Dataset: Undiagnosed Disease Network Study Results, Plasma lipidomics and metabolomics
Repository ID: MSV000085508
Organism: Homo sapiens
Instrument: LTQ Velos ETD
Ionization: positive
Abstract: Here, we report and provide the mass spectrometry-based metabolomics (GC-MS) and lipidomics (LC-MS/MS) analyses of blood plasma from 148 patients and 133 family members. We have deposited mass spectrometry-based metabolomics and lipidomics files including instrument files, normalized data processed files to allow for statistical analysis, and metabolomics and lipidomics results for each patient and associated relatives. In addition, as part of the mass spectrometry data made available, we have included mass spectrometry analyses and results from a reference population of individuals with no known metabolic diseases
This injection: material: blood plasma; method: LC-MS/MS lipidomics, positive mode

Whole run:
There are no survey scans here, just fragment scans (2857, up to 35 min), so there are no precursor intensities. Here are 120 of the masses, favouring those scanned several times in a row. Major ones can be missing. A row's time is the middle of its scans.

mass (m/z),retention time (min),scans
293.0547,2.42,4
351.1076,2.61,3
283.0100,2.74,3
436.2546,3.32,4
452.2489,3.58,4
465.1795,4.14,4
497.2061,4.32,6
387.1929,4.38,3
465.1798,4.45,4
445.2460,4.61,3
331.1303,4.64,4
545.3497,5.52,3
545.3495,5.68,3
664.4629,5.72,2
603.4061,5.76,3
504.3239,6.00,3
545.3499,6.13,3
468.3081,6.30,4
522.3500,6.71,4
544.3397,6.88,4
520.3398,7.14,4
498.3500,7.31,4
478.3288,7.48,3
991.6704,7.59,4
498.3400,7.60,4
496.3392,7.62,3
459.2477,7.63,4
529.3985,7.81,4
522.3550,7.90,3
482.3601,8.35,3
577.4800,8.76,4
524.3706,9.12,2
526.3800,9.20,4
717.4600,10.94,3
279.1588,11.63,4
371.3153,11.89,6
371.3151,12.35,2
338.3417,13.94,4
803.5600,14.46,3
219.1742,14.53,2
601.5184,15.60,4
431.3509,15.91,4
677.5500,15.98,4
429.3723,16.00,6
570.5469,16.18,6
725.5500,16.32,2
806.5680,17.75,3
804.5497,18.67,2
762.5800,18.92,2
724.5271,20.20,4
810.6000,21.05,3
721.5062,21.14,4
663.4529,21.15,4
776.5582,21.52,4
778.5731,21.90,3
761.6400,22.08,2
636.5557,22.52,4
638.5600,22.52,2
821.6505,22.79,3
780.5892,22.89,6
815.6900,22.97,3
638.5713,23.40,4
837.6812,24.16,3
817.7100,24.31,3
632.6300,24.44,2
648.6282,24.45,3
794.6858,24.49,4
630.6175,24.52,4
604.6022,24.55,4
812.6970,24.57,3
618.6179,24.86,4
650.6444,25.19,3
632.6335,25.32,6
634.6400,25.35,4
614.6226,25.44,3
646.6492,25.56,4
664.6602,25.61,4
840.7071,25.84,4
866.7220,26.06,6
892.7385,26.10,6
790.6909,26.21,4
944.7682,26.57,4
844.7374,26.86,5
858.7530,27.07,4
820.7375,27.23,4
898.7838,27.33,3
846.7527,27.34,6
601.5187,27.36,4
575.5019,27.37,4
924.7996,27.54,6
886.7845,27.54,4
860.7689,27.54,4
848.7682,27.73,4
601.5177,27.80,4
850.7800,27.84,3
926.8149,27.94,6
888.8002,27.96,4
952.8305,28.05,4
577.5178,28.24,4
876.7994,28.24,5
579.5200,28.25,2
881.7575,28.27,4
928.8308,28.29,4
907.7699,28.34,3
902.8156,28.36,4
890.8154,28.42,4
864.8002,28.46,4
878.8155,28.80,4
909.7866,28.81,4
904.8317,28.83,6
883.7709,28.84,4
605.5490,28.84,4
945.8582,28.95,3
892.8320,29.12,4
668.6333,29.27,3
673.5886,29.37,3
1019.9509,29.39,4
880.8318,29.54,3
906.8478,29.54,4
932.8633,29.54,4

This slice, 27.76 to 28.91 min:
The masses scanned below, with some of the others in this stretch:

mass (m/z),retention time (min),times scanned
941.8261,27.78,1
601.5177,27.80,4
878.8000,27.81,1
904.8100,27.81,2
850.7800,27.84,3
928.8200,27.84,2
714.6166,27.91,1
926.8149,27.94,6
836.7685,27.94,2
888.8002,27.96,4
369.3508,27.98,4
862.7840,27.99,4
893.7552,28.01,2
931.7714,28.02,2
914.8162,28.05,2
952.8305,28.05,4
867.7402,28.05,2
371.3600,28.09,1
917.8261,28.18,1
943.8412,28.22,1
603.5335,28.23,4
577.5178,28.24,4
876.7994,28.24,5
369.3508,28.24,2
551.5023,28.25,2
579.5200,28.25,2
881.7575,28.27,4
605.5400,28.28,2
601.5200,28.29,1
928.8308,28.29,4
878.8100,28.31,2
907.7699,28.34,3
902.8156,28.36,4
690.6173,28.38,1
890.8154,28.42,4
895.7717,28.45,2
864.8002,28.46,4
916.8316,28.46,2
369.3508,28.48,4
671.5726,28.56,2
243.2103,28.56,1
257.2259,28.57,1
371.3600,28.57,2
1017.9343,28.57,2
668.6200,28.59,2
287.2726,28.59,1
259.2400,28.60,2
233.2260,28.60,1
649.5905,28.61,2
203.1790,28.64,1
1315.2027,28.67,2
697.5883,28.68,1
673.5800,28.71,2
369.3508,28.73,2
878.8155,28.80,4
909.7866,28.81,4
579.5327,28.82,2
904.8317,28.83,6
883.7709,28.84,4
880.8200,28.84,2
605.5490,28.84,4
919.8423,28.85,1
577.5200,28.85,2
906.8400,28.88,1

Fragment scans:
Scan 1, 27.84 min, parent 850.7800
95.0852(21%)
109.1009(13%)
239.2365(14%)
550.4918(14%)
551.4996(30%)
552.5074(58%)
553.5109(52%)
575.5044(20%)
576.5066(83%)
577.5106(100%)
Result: Tentative composition C53H102NO6+. The selected precursor is its M+2 isotope peak.

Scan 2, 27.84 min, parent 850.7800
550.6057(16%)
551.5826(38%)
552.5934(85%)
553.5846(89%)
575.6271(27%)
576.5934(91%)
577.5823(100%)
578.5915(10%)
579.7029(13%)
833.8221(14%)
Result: Tentative composition C53H102NO6+. The selected precursor is its M+2 isotope peak.

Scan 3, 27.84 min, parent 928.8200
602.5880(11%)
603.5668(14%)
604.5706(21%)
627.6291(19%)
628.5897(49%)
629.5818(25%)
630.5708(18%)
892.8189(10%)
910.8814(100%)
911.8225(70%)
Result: Tentative composition C59H108NO6+. The selected precursor is its M+2 isotope peak.

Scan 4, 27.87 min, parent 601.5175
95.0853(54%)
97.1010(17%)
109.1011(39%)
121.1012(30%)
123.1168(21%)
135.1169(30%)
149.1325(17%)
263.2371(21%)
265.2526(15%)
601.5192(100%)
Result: Tentative composition C39H69O4+.
Peaks: 95.0853 C7H11+ | 97.1010 C7H13+ | 109.1011 C8H13+ | 121.1012 C9H13+ | 123.1168 C9H15+ | 135.1169 C10H15+ | 149.1325 C11H17+ | 263.2371 C18H31O+ | 265.2526 C18H33O+ | 601.5192 precursor

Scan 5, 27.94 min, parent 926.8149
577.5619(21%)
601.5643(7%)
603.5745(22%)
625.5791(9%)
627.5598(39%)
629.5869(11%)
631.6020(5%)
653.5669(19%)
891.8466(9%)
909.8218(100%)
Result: Tentative composition C59H108NO6+.

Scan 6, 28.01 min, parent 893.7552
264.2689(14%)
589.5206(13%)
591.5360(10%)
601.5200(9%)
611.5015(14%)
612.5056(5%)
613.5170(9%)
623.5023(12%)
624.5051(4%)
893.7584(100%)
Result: Ion formula C56H102NaO6+; adduct and structure open. Likely class: Glycerolipids.
Peaks: 589.5206 C38H69O4+ | 591.5360 C38H71O4+ | 601.5200 C39H69O4+ | 623.5023 C39H68NaO4+ | 893.7584 precursor

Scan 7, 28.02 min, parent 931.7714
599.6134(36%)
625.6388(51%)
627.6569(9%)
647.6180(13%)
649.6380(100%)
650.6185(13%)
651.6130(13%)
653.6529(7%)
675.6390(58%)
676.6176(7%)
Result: Ion formula C59H104NaO6+; adduct and structure open. A better scan would help confirm this.

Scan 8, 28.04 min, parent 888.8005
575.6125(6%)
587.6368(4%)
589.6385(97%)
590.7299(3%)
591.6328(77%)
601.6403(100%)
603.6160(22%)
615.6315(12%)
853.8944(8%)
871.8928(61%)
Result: Tentative composition C56H106NO6+.

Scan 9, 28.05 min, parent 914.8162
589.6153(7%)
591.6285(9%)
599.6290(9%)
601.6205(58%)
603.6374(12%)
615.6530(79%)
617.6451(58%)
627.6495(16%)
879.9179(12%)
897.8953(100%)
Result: Tentative composition C58H108NO6+.

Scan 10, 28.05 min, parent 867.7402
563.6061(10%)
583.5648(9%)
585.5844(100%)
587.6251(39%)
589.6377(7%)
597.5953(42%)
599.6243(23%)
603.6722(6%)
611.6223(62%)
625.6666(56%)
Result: Ion formula C54H100NaO6+; adduct and structure open. A better scan would help confirm this.

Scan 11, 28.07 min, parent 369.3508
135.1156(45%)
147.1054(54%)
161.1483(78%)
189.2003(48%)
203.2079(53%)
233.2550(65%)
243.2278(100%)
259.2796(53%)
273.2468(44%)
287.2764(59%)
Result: Tentative composition C27H45+. A better scan would help confirm this. Some main peaks are unassigned, so the spectrum may be mixed.

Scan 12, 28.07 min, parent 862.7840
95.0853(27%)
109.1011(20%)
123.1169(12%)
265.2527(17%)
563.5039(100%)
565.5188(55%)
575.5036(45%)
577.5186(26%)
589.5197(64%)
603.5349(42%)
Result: Level 3: TG 51:2 | C54H100O6 | [M+NH4]+.
Peaks: 95.0853 C7H11+ | 109.1011 C8H13+ | 123.1169 C9H15+ | 265.2527 C18H33O+ | 563.5039 C36H67O4+ | 565.5188 C36H69O4+ | 575.5036 C37H67O4+ | 577.5186 C37H69O4+ | 589.5197 C38H69O4+ | 603.5349 C39H71O4+

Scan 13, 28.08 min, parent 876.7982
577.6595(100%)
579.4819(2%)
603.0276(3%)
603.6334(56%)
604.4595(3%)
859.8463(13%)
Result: Tentative composition C55H106NO6+. A better scan would help confirm this.

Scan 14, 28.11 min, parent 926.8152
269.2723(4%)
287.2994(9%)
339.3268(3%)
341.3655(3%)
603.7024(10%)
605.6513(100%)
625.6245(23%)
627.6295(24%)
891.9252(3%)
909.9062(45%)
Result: Tentative composition C59H108NO6+.

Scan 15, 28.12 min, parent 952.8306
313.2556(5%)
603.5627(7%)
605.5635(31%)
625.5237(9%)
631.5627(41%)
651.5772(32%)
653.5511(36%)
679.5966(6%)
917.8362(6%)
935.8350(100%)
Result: Ion formula C61H110NO6+; adduct and structure open. A better scan would help confirm this.

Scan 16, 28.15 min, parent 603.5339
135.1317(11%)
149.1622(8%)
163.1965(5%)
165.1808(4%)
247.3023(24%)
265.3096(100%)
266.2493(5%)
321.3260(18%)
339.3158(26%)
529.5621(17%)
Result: Ion formula C39H71O4+; adduct and structure open. A better scan would help confirm this. Some main peaks are unassigned, so the spectrum may be mixed.

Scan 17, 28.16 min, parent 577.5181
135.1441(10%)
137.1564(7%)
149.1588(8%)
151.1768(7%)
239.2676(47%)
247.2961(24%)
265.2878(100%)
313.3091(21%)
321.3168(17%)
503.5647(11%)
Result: Tentative composition C37H69O4+.
Peaks: 265.2878 C19H37+ | 313.3091 C20H41O2+

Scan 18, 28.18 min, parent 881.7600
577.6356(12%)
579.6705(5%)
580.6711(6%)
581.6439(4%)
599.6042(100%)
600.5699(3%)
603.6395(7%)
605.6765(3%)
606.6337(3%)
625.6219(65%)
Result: Ion formula C55H102NaO6+; adduct and structure open. A better scan would help confirm this.

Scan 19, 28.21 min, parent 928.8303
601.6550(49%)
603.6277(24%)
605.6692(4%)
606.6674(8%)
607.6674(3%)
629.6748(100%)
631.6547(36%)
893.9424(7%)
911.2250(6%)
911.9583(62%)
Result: Ion formula C59H110NO6+; adduct and structure open. A better scan would help confirm this.

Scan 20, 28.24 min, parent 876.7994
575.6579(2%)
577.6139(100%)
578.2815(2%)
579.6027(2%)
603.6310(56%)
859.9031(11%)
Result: Tentative composition C55H106NO6+. A better scan would help confirm this.

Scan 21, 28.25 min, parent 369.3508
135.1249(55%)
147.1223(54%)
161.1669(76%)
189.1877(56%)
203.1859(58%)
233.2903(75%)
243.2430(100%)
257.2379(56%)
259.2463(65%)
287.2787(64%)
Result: Ion formula C27H45+; adduct and structure open. A better scan would help confirm this. Some main peaks are unassigned, so the spectrum may be mixed.

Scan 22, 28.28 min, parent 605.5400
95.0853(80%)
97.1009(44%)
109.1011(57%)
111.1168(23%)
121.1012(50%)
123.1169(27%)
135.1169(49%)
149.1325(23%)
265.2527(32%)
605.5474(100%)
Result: Small ions: 149.1325 C11H17+, 135.1169 C10H15+, 123.1169 C9H15+, 121.1012 C9H13+, 111.1168 C8H15+, 109.1011 C8H13+, 97.1009 C7H13+, 95.0853 C7H11+. Tentative formulas, best first: C41H69N2O+, score 0.23. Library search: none.

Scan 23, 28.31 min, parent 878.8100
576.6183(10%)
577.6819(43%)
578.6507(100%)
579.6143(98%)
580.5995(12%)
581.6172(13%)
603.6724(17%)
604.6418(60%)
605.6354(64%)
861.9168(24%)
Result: Tentative composition C55H106NO6+. The selected precursor is its M+2 isotope peak.

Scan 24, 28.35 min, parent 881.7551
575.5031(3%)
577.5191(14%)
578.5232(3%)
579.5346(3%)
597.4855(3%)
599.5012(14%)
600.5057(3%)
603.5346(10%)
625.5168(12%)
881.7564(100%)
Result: C55H102NaO6+; most likely C55H102O6 as [M+Na]+. No structure assigned. Likely class: Glycerolipids.
Peaks: 577.5191 C37H69O4+ | 597.4855 C37H66NaO4+ | 625.5168 C39H70NaO4+ | 881.7564 precursor

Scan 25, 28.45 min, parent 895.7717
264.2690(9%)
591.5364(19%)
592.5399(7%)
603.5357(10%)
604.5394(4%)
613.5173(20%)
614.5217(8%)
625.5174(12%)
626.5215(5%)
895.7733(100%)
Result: C56H104NaO6+; most likely C56H104O6 as [M+Na]+. No structure assigned.
Peaks: 591.5364 C38H71O4+ | 603.5357 C39H71O4+ | 625.5174 C39H70NaO4+ | 895.7733 precursor

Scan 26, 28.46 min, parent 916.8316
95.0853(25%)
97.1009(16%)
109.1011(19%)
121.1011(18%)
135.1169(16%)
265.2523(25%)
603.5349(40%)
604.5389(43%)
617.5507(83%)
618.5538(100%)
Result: Level 3: TG 55:3 | C58H106O6 | [M+NH4]+. Only the total of carbons and double bonds is known.
Peaks: 95.0853 C7H11+ | 97.1009 C7H13+ | 109.1011 C8H13+ | 121.1011 C9H13+ | 135.1169 C10H15+ | 265.2523 C18H33O+ | 603.5349 C39H71O4+ | 617.5507 C40H73O4+

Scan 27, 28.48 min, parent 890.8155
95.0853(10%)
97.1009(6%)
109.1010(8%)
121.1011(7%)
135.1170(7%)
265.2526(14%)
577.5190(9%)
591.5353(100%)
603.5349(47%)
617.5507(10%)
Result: Elutes with scan 25, and the two masses fit one molecule, C56H104O6, as [M+Na]+ there and [M+NH4]+ here. Lipid: TG 53:2 (C56H104O6, [M+NH4]+).
Peaks: 95.0853 C7H11+ | 97.1009 C7H13+ | 109.1010 C8H13+ | 121.1011 C9H13+ | 135.1170 C10H15+ | 265.2526 C18H33O+ | 577.5190 C37H69O4+ | 591.5353 C38H71O4+ | 603.5349 C39H71O4+ | 617.5507 C40H73O4+

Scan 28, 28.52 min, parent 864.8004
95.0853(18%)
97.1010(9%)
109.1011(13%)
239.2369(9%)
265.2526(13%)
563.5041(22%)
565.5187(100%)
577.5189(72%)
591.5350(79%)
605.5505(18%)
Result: Lipid: TG 51:1 (C54H102O6, [M+NH4]+). Sum composition; the individual chains are not resolved.
Peaks: 95.0853 C7H11+ | 97.1010 C7H13+ | 109.1011 C8H13+ | 239.2369 C16H31O+ | 265.2526 C18H33O+ | 563.5041 C36H67O4+ | 565.5187 C36H69O4+ | 577.5189 C37H69O4+ | 591.5350 C38H71O4+ | 605.5505 C39H73O4+

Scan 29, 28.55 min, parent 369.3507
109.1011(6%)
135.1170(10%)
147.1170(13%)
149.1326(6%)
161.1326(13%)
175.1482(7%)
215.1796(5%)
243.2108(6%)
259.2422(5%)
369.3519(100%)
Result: Ion formula C27H45+; adduct and structure open. Likely class: Steroids and steroid derivatives.
Peaks: 109.1011 C8H13+ | 135.1170 C10H15+ | 147.1170 C11H15+ | 149.1326 C11H17+ | 161.1326 C12H17+ | 175.1482 C13H19+ | 215.1796 C16H23+ | 243.2108 C18H27+ | 259.2422 C19H31+ | 369.3519 precursor

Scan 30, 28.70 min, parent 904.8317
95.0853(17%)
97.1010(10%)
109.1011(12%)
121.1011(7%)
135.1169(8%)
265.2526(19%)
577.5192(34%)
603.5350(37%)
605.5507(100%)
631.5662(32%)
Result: Lipid: TG 54:2 (C57H106O6, [M+NH4]+).
Peaks: 95.0853 C7H11+ | 97.1010 C7H13+ | 109.1011 C8H13+ | 121.1011 C9H13+ | 135.1169 C10H15+ | 265.2526 C18H33O+ | 577.5192 C37H69O4+ | 603.5350 C39H71O4+ | 605.5507 C39H73O4+ | 631.5662 C41H75O4+

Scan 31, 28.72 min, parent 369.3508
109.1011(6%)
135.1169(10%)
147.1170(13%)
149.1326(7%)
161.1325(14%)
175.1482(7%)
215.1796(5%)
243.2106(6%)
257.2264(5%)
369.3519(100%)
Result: Ion formula C27H45+; adduct and structure open.
Peaks: 109.1011 C8H13+ | 135.1169 C10H15+ | 147.1170 C11H15+ | 149.1326 C11H17+ | 161.1325 C12H17+ | 175.1482 C13H19+ | 215.1796 C16H23+ | 243.2106 C18H27+ | 257.2264 C19H29+ | 369.3519 precursor

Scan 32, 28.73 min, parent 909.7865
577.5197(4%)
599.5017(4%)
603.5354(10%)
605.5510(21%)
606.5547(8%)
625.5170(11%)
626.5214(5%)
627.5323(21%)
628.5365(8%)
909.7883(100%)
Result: Appears at about the same time as scan 30, and the two masses fit one molecule, C57H106O6, as [M+NH4]+ there and [M+Na]+ here. So this ion is probably C57H106NaO6+.
Peaks: 577.5197 C37H69O4+ | 603.5354 C39H71O4+ | 605.5510 C39H73O4+ | 625.5170 C39H70NaO4+ | 909.7883 precursor

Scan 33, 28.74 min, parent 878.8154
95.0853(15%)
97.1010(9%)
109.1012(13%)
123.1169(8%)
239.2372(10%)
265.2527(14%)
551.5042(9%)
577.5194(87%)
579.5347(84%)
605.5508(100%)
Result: Level 3: TG 52:1 | C55H104O6 | [M+NH4]+. Sum composition; the individual chains are not resolved.
Peaks: 95.0853 C7H11+ | 97.1010 C7H13+ | 109.1012 C8H13+ | 123.1169 C9H15+ | 239.2372 C16H31O+ | 265.2527 C18H33O+ | 551.5042 C35H67O4+ | 577.5194 C37H69O4+ | 579.5347 C37H71O4+ | 605.5508 C39H73O4+

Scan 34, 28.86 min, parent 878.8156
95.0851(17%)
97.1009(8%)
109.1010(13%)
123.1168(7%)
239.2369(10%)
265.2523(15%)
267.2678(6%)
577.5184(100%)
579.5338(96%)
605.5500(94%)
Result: Lipid: TG 52:1 (C55H104O6, [M+NH4]+).
Peaks: 95.0851 C7H11+ | 97.1009 C7H13+ | 109.1010 C8H13+ | 123.1168 C9H15+ | 239.2369 C16H31O+ | 265.2523 C18H33O+ | 267.2678 C18H35O+ | 577.5184 C37H69O4+ | 579.5338 C37H71O4+ | 605.5500 C39H73O4+

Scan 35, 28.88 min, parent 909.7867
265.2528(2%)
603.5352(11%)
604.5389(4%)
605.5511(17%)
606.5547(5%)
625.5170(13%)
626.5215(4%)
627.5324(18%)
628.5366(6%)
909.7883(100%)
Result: Elutes with scan 30, and the two masses fit one molecule, C57H106O6, as [M+NH4]+ there and [M+Na]+ here. The ion is then C57H106NaO6+.
Peaks: 265.2528 C18H33O+ | 603.5352 C39H71O4+ | 605.5511 C39H73O4+ | 625.5170 C39H70NaO4+ | 909.7883 precursor

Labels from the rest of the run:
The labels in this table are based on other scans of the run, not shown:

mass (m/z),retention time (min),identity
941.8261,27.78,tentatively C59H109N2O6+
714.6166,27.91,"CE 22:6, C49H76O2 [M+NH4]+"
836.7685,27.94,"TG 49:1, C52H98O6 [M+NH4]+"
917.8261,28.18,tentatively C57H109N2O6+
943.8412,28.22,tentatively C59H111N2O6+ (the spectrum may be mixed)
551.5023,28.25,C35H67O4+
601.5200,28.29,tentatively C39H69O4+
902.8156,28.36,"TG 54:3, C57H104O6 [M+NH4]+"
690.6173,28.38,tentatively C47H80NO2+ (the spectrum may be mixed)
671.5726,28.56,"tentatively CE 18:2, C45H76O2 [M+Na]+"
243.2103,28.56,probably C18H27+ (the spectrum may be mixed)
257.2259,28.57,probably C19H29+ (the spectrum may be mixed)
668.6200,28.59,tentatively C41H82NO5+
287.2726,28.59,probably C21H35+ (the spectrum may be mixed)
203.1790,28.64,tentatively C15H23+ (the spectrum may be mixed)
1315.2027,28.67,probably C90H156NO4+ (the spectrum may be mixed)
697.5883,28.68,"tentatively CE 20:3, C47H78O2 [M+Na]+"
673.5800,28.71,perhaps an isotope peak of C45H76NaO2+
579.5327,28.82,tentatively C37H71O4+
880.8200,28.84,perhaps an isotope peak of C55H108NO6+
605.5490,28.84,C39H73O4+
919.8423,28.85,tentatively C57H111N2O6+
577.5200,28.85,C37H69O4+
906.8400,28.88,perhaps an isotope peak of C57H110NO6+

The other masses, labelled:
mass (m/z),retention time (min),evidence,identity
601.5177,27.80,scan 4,tentatively C39H69O4+
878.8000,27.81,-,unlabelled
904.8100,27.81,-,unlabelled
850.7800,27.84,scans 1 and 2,perhaps an isotope peak of C53H102NO6+
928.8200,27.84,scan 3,perhaps an isotope peak of C59H108NO6+
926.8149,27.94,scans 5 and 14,tentatively C59H108NO6+
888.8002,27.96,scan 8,tentatively C56H106NO6+
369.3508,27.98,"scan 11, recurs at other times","tentatively C27H45+ (the spectrum may be mixed) (perhaps background, or a peak's tail)"
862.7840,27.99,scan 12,"TG 51:2, C54H100O6 [M+NH4]+"
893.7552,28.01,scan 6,C56H102NaO6+
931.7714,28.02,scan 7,probably C59H104NaO6+
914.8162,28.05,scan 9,tentatively C58H108NO6+
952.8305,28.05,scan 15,probably C61H110NO6+
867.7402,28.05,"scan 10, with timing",probably [M+Na]+ of the molecule that gives 862.7840 (TG 51:2)
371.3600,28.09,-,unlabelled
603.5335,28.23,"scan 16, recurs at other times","probably C39H71O4+ (the spectrum may be mixed) (perhaps background, or a peak's tail)"
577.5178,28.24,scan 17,tentatively C37H69O4+
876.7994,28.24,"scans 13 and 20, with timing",probably [M+NH4]+ of the molecule that gives 881.7575 (C55H102O6)
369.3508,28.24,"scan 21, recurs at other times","probably C27H45+ (the spectrum may be mixed) (perhaps background, or a peak's tail)"
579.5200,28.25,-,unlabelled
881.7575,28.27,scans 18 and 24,probably C55H102O6 [M+Na]+
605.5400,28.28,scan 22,unlabelled
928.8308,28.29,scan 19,probably C59H110NO6+
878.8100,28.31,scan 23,perhaps an isotope peak of C55H106NO6+
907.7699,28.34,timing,probably [M+Na]+ of the molecule that gives 902.8156 (TG 54:3)
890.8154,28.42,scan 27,"TG 53:2, C56H104O6 [M+NH4]+"
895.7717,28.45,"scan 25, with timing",probably [M+Na]+ of the molecule that gives 890.8154 (TG 53:2)
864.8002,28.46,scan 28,"TG 51:1, C54H102O6 [M+NH4]+"
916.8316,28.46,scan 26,"TG 55:3, C58H106O6 [M+NH4]+"
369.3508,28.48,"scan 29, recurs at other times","C27H45+ (perhaps background, or a peak's tail)"
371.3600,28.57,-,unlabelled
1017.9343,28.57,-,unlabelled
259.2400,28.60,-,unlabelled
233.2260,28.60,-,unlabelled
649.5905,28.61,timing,probably [M+H]+ of the molecule that gives 671.5726 (tentatively CE 18:2)
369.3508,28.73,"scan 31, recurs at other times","C27H45+ (perhaps background, or a peak's tail)"
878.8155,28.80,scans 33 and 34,"TG 52:1, C55H104O6 [M+NH4]+"
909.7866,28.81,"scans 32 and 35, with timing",probably [M+Na]+ of the molecule that gives 904.8317 (TG 54:2)
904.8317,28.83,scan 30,"TG 54:2, C57H106O6 [M+NH4]+"
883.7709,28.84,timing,probably [M+Na]+ of the molecule that gives 878.8155 (TG 52:1)

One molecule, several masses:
- At 27.99 min, 2 masses probably come from one molecule, TG 51:2 (C54H100O6): 862.7840 [M+NH4]+ and 867.7402 [M+Na]+.
- At 28.27 min, 2 masses probably come from one molecule, C55H102O6: 881.7575 [M+Na]+ and 876.7994 [M+NH4]+.
- At 28.36 min, 2 masses probably come from one molecule, TG 54:3 (C57H104O6): 902.8156 [M+NH4]+ and 907.7699 [M+Na]+.
- At 28.42 min, 2 masses probably come from one molecule, TG 53:2 (C56H104O6): 890.8154 [M+NH4]+ and 895.7717 [M+Na]+.
- At 28.56 min, 2 masses probably come from one molecule, tentatively CE 18:2 (C45H76O2): 671.5726 [M+Na]+ and 649.5905 [M+H]+.
- At 28.80 min, 2 masses probably come from one molecule, TG 52:1 (C55H104O6): 878.8155 [M+NH4]+ and 883.7709 [M+Na]+.
- At 28.83 min, 2 masses probably come from one molecule, TG 54:2 (C57H106O6): 904.8317 [M+NH4]+ and 909.7866 [M+Na]+.